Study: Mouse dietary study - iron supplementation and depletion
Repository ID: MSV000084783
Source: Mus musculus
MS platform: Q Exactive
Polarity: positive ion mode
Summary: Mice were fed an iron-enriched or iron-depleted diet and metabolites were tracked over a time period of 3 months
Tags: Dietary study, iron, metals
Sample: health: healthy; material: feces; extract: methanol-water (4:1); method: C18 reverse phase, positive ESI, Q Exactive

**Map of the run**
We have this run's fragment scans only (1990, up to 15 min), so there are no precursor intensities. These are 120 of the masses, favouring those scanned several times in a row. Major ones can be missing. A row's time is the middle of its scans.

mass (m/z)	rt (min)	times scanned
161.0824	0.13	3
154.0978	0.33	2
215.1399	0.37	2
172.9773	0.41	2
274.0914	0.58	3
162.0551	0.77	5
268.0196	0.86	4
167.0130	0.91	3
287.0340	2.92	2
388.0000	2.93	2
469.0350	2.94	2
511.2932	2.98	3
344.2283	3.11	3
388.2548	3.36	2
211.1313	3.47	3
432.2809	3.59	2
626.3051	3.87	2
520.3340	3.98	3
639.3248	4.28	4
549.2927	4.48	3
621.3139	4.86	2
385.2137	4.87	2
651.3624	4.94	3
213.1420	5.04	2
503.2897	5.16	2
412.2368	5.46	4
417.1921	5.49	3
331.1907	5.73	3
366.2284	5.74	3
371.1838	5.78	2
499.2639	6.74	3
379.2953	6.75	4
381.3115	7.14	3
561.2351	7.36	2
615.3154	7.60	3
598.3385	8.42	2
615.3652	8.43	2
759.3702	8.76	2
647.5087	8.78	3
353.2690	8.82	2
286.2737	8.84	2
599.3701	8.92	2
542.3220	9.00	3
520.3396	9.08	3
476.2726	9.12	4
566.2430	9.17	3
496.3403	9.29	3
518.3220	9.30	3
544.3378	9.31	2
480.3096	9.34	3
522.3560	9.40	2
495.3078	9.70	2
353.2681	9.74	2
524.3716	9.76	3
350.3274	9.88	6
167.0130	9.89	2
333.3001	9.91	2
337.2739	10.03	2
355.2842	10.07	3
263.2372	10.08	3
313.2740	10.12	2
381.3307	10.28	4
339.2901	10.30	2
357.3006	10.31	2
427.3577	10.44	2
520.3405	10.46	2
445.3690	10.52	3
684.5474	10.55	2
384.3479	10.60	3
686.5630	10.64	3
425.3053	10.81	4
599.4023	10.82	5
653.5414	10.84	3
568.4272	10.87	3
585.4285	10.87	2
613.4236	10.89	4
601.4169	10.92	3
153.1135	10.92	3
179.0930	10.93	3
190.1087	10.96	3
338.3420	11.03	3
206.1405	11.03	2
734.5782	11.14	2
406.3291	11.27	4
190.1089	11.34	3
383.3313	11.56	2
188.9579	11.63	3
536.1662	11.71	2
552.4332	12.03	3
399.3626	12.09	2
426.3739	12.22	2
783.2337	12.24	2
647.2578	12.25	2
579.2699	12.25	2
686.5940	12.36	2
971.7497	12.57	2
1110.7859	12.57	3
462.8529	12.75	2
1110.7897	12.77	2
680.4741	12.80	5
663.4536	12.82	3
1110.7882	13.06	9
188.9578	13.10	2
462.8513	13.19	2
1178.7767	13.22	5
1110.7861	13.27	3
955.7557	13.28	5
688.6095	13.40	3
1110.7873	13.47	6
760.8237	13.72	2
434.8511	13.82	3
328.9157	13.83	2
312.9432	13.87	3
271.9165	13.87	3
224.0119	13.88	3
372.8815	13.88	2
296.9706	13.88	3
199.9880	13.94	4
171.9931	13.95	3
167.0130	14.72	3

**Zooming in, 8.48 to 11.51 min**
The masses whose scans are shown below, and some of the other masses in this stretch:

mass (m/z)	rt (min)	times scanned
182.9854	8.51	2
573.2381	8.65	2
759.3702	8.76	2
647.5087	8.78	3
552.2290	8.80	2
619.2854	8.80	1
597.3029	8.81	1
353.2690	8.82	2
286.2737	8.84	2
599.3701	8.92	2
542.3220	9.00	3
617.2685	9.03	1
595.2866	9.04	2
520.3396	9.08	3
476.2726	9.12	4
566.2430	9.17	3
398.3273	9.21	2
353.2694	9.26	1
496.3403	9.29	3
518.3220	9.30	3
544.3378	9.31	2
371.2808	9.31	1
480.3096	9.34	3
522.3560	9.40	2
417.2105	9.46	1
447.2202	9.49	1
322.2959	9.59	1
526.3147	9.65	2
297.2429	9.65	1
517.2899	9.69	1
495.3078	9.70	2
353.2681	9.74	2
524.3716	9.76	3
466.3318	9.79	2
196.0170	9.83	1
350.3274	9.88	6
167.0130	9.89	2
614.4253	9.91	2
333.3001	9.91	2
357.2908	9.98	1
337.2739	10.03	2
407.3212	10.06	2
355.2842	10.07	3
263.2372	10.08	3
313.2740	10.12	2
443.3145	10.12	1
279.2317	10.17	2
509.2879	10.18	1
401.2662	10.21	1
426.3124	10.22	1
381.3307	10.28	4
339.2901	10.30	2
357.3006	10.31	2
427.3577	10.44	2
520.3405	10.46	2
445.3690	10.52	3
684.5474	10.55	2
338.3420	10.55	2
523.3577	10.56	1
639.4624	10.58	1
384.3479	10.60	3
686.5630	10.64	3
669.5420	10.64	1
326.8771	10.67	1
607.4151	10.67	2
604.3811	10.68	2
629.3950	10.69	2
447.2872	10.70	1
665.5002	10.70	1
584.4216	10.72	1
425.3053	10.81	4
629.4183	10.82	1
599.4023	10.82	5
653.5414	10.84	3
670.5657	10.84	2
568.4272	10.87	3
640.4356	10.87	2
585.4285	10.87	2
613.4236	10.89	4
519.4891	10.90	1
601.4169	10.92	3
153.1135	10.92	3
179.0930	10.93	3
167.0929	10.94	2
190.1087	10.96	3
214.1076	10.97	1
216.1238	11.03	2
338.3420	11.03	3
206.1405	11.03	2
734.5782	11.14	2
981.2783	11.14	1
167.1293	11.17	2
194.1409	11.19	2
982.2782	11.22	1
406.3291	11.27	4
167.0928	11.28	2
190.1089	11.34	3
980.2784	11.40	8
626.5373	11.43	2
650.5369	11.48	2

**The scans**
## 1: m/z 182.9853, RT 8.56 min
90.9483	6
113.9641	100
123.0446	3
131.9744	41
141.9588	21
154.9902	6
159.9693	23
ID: Reads as inorganic or metal-containing ion.

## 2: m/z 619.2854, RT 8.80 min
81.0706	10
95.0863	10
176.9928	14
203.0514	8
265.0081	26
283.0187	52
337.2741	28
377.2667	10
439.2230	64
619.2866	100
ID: Precursor loses C6H12O6 to 439.2230. A weak lead: LPI 18:2, C27H49O12P, [M+Na]+.

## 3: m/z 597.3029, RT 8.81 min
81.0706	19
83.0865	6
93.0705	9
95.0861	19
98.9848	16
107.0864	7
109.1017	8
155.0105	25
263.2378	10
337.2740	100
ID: Appears at about the same time as scan 2, and together they fit one molecule, C27H49O12P, as [M+Na]+ there and [M+H]+ here. A weak lead: LPI 18:2, C27H49O12P, [M+H]+.

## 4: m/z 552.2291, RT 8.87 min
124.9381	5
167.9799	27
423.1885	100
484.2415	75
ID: Precursor loses C5H7NO3 to 423.1885. Ranked ion formulas (unconfirmed): C20H40N3NaO11P+, score 0.21.

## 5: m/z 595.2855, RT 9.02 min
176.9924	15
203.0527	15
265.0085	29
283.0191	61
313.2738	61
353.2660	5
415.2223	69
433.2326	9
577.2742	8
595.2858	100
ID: Precursor loses C6H10O5 to 433.2326, C6H12O6 to 415.2223. Likely the lipid LPI 16:0 (C25H49O12P, [M+Na]+).

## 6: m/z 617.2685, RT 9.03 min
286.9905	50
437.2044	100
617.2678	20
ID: Comes out with scan 5, and together they fit one molecule, C25H49O12P, as [M+Na]+ there and [M+2Na-H]+ here. From this scan alone: Ranked ion formulas (unconfirmed): C38H38ClN4O2+, score 0.18.

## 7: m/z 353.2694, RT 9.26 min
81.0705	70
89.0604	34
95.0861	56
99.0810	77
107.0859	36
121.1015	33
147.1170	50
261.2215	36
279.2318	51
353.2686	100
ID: Composition C21H37O4+; not identified further.

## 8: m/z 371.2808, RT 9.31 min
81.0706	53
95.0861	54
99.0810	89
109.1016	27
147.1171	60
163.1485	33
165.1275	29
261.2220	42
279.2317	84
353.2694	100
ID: Likely the lipid MG 18:2;O (C21H38O5, [M+H]+).

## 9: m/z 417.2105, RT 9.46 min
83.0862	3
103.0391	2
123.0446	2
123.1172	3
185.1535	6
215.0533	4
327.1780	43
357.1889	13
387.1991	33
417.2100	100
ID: Fragments with one fitting formula: 123.1172 C9H15+, 83.0862 C6H11+. Ranked ion formulas (unconfirmed): C24H33O4S+, score 0.34.

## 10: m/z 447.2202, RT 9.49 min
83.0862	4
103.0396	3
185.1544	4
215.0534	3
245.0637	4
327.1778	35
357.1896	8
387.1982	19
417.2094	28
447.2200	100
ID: Likely formula C19H36O10 ([M+Na]+, ion C19H36NaO10+). Another ion of the same compound would help confirm this.

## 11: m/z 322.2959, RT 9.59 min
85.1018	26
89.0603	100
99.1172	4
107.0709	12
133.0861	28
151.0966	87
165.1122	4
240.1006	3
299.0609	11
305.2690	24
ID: Precursor loses NH3 to 305.2690. [M+NH4]+ of C17H36O4; a weak lead is 2-[2-(2-undecoxyethoxy)ethoxy]ethanol, CCCCCCCCCCCOCCOCCOCCO or something close to it. Likely class: Organooxygen compounds.

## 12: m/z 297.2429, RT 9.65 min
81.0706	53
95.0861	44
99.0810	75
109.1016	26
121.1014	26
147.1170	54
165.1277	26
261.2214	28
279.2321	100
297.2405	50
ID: [M+H]+ of FA 18:2;O, C18H32O3; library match, given at the level the spectrum supports. Belongs to fatty acid.

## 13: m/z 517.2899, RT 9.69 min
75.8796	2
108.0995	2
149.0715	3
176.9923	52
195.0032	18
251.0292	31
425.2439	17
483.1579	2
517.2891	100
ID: A weak lead: LPG O-18:2, C24H47O8P, [M+Na]+.

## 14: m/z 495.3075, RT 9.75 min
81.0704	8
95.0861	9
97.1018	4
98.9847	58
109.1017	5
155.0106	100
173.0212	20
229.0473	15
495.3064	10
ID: Comes out with scan 13, and together they fit one molecule, C24H47O8P, as [M+Na]+ there and [M+H]+ here. The ion is then C24H48O8P+.

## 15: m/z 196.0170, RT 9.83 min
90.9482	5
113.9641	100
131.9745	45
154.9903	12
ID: Reads as inorganic or metal-containing ion.

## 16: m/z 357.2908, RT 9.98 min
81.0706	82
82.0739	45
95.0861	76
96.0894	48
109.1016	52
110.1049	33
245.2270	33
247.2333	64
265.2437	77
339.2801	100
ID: Precursor loses H2O to 339.2801. Fragments with one fitting formula: 109.1016 C8H13+, 95.0861 C7H11+, 81.0706 C6H9+.

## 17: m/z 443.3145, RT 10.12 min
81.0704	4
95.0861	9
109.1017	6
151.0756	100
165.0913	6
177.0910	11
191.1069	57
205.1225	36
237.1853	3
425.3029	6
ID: [M+H]+ of C28H42O4; a weak lead is CC(=CCCC1(C)CCc2c(C)c(O)cc(C)c2O1)CCC=C(C)CCCC(C)C(=O)O or something close to it. Likely class: Prenol lipids.
Possible structures for C28H42O4 [M+H]+ (probability): CC(=CCCC1(C)CCc2c(C)c(O)cc(C)c2O1)CCC=C(C)CCCC(C)C(=O)O (0.08); COc1cc(C)c2c(c1)CCC(C)(CCC=C(C)CCC=C(C)CCCC(C)C(=O)O)O2 (0.08); CC(=CCCC1(C)CCc2cc(O)c(C)c(C)c2O1)CCC=C(C)CCCC(C)C(=O)O (in silico) (0.07); COC(=O)C(C)CCCC(C)=CCCC(C)=CCCC1(C)CCc2cc(O)cc(C)c2O1 (0.04); not listed (0.73)

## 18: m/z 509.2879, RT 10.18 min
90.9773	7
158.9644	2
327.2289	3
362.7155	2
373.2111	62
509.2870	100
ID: Composition C29H42NaO6+; not identified further. Another ion of the same compound would help confirm this.

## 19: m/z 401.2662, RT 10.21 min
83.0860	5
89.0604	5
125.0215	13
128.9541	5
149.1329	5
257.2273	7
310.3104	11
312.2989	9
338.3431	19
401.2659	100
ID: Composition C23H38NaO4+; not identified further. Another ion of the same compound would help confirm this.

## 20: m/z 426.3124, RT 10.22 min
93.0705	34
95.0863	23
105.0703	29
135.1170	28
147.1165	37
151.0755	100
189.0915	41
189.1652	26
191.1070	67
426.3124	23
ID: Fragments with one fitting formula: 135.1170 C10H15+, 105.0703 C8H9+, 95.0863 C7H11+, 93.0705 C7H9+. Ranked ion formulas (unconfirmed): C26H40N3O2+, score 0.78. If right, neutral C26H39N3O2, [M+H]+.

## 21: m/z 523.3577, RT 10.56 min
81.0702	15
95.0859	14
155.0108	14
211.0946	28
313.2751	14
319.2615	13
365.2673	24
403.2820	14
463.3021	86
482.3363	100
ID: Fragments with one fitting formula: 95.0859 C7H11+, 81.0702 C6H9+.

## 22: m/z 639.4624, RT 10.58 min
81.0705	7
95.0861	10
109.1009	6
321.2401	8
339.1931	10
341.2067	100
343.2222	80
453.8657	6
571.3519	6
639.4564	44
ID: Fragments with one fitting formula: 95.0861 C7H11+, 81.0705 C6H9+.

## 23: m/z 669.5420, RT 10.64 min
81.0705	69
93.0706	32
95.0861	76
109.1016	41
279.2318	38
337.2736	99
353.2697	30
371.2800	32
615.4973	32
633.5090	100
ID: Fragments with one fitting formula: 109.1016 C8H13+, 95.0861 C7H11+, 93.0706 C7H9+, 81.0705 C6H9+.

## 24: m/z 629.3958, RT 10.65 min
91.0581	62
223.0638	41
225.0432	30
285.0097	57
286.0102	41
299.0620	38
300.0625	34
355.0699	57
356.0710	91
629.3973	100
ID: No confident match or formula.

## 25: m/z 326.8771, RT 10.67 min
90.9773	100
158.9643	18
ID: Likely salt cluster ion: C2H6O6Cl2Na4K+.

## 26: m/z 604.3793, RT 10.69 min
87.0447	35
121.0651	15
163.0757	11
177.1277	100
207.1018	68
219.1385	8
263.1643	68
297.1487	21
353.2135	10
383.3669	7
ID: Fragments with one fitting formula: 121.0651 C8H9O+, 87.0447 C4H7O2+.

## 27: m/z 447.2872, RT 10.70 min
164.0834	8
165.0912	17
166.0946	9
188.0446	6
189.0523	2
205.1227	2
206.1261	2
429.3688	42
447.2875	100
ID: Tentative composition C28H40NaO3+. A better scan would help confirm this.

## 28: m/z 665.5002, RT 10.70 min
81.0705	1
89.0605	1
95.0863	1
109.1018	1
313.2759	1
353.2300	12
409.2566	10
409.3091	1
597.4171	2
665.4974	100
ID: Tentative composition C37H70NaO8+.

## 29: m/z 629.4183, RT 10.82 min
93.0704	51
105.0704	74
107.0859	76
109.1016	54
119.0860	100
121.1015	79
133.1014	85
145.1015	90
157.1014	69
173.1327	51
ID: Fragments with one fitting formula: 145.1015 C11H13+, 133.1014 C10H13+, 121.1015 C9H13+, 119.0860 C9H11+, 107.0859 C8H11+. Ranked ion formulas (unconfirmed): C34H62O8P+, score 0.62. If right, neutral C34H61O8P, [M+H]+.

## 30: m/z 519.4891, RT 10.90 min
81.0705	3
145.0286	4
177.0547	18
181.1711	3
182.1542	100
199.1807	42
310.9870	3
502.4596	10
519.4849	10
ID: Tentative composition C33H63N2O2+.

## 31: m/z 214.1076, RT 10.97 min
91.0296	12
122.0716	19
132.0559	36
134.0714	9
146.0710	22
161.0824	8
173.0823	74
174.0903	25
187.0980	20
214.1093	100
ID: Precursor loses HCN to 187.0980. Fragments with one fitting formula: 173.0823 C9H9N4+, 134.0714 C7H8N3+, 132.0559 C7H6N3+, 122.0716 C6H8N3+, 91.0296 C5H3N2+.

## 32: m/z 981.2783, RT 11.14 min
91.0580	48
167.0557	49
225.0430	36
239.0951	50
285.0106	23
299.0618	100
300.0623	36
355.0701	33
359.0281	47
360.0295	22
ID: Reads as siloxane background ion.

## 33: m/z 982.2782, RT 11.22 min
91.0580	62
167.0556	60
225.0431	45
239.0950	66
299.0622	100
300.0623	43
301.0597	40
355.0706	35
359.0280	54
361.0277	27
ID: Reads as siloxane background ion.

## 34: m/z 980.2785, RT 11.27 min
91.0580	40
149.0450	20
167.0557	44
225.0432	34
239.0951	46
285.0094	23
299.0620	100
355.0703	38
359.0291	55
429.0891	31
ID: Reads as siloxane background ion.

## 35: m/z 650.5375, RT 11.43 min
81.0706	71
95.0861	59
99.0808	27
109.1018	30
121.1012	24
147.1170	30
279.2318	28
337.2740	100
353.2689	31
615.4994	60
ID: Tentative composition C39H72NO6+.

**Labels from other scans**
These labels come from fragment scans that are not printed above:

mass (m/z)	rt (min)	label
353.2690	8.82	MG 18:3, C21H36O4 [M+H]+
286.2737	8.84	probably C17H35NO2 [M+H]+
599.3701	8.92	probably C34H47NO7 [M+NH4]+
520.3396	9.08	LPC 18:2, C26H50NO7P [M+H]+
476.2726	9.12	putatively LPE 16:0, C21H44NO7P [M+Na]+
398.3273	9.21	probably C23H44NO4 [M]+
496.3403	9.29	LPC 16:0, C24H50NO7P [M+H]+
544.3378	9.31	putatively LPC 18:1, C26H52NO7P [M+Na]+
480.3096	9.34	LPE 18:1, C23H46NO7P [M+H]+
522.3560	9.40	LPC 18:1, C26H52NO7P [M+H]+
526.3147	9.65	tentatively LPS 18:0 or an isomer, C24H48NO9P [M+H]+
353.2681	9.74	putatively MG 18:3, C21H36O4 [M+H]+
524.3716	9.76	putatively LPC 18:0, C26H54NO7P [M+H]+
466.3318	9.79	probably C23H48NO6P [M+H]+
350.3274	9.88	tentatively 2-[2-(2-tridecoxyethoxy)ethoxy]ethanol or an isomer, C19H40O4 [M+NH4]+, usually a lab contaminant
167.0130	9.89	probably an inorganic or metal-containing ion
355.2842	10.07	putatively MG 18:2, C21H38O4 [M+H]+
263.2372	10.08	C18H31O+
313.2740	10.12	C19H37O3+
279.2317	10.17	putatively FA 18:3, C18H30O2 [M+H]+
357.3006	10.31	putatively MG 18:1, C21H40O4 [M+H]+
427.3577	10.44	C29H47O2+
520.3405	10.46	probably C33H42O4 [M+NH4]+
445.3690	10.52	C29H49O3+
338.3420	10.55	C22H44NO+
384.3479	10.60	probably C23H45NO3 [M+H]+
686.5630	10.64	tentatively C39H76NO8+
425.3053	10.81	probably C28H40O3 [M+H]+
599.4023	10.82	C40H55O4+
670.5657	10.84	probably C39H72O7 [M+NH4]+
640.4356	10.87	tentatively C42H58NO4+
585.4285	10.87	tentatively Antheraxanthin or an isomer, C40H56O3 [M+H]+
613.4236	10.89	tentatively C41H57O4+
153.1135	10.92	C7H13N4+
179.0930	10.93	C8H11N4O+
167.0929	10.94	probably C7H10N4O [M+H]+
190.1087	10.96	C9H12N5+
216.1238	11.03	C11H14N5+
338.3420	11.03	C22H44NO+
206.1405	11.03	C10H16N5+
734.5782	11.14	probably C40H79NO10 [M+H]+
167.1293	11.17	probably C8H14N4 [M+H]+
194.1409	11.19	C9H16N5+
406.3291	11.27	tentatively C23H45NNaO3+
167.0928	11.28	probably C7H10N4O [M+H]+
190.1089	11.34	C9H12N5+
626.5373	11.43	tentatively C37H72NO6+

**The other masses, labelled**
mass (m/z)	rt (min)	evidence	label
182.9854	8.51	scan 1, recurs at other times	probably an inorganic or metal-containing ion (perhaps background, or a peak's tail)
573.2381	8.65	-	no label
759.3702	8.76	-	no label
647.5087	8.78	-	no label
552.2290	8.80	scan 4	no label
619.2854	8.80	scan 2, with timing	probably [M+Na]+ of the molecule that gives 597.3029 (tentatively LPI 18:2)
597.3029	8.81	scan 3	tentatively LPI 18:2, C27H49O12P [M+H]+
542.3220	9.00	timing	probably [M+Na]+ of the molecule that gives 520.3396 (LPC 18:2)
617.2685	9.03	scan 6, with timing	probably [M+2Na-H]+ of the molecule that gives 595.2866 (likely LPI 16:0)
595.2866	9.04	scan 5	likely LPI 16:0, C25H49O12P [M+Na]+
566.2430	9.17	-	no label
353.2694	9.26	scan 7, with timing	probably [M+H-H2O]+ of the molecule that gives 371.2808 (likely MG 18:2;O)
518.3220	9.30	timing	probably [M+Na]+ of the molecule that gives 496.3403 (LPC 16:0)
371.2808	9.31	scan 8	likely MG 18:2;O, C21H38O5 [M+H]+
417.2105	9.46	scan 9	no label
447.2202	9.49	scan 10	probably C19H36O10 [M+Na]+
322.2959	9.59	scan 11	tentatively 2-[2-(2-undecoxyethoxy)ethoxy]ethanol or an isomer, C17H36O4 [M+NH4]+, usually a lab contaminant
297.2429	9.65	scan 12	putatively FA 18:2;O, C18H32O3 [M+H]+
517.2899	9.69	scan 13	tentatively LPG O-18:2, C24H47O8P [M+Na]+
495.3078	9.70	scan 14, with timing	probably [M+H]+ of the molecule that gives 517.2899 (tentatively LPG O-18:2)
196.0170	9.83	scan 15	probably an inorganic or metal-containing ion
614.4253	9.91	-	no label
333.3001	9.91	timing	probably [M+H]+ of the molecule that gives 350.3274 (tentatively 2-[2-(2-tridecoxyethoxy)ethoxy]ethanol or an isomer), usually a lab contaminant
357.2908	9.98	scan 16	no label
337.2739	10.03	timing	probably [M+H-H2O]+ of the molecule that gives 355.2842 (putatively MG 18:2)
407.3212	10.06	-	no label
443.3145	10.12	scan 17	tentatively CC(=CCCC1(C)CCc2c(C)c(O)cc(C)c2O1)CCC=C(C)CCCC(C)C(=O)O or an isomer, C28H42O4 [M+H]+
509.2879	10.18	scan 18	probably C29H42NaO6+
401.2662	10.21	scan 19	probably C23H38NaO4+
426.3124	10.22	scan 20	no label
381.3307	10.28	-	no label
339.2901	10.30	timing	probably [M+H-H2O]+ of the molecule that gives 357.3006 (putatively MG 18:1)
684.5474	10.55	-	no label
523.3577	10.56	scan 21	no label
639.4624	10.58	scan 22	no label
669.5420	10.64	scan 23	no label
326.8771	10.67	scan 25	probably a salt cluster ion
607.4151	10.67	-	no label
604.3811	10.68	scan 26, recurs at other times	no label (perhaps background, or a peak's tail)
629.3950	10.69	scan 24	no label
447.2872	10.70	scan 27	tentatively C28H40NaO3+
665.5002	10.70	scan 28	tentatively C37H70NaO8+
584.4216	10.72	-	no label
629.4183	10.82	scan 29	no label
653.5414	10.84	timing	probably [M+H]+ of the molecule that gives 670.5657 (C39H72O7)
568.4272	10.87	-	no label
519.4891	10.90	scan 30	tentatively C33H63N2O2+
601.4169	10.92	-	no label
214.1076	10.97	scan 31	no label
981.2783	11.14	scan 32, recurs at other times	probably a siloxane background ion (perhaps background, or a peak's tail)
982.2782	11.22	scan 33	probably a siloxane background ion
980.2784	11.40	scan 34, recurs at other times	probably a siloxane background ion (perhaps background, or a peak's tail)
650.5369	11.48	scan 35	tentatively C39H72NO6+

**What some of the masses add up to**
- At 8.81 min, 2 masses probably come from one molecule, tentatively LPI 18:2 (C27H49O12P): 597.3029 [M+H]+ and 619.2854 [M+Na]+.
- At 9.04 min, 2 masses probably come from one molecule, likely LPI 16:0 (C25H49O12P): 595.2866 [M+Na]+ and 617.2685 [M+2Na-H]+.
- At 9.08 min, 2 masses probably come from one molecule, LPC 18:2 (C26H50NO7P): 520.3396 [M+H]+ and 542.3220 [M+Na]+.
- At 9.29 min, 2 masses probably come from one molecule, LPC 16:0 (C24H50NO7P): 496.3403 [M+H]+ and 518.3220 [M+Na]+.
- At 9.31 min, 2 masses probably come from one molecule, likely MG 18:2;O (C21H38O5): 371.2808 [M+H]+ and 353.2694 [M+H-H2O]+.
- At 9.69 min, 2 masses probably come from one molecule, tentatively LPG O-18:2 (C24H47O8P): 517.2899 [M+Na]+ and 495.3078 [M+H]+.
- At 9.88 min, 2 masses probably come from one molecule, tentatively 2-[2-(2-tridecoxyethoxy)ethoxy]ethanol or an isomer (C19H40O4), usually a lab contaminant: 350.3274 [M+NH4]+ and 333.3001 [M+H]+.
- At 10.07 min, 2 masses probably come from one molecule, putatively MG 18:2 (C21H38O4): 355.2842 [M+H]+ and 337.2739 [M+H-H2O]+.
- At 10.31 min, 2 masses probably come from one molecule, putatively MG 18:1 (C21H40O4): 357.3006 [M+H]+ and 339.2901 [M+H-H2O]+.
- At 10.84 min, 2 masses probably come from one molecule, C39H72O7: 670.5657 [M+NH4]+ and 653.5414 [M+H]+.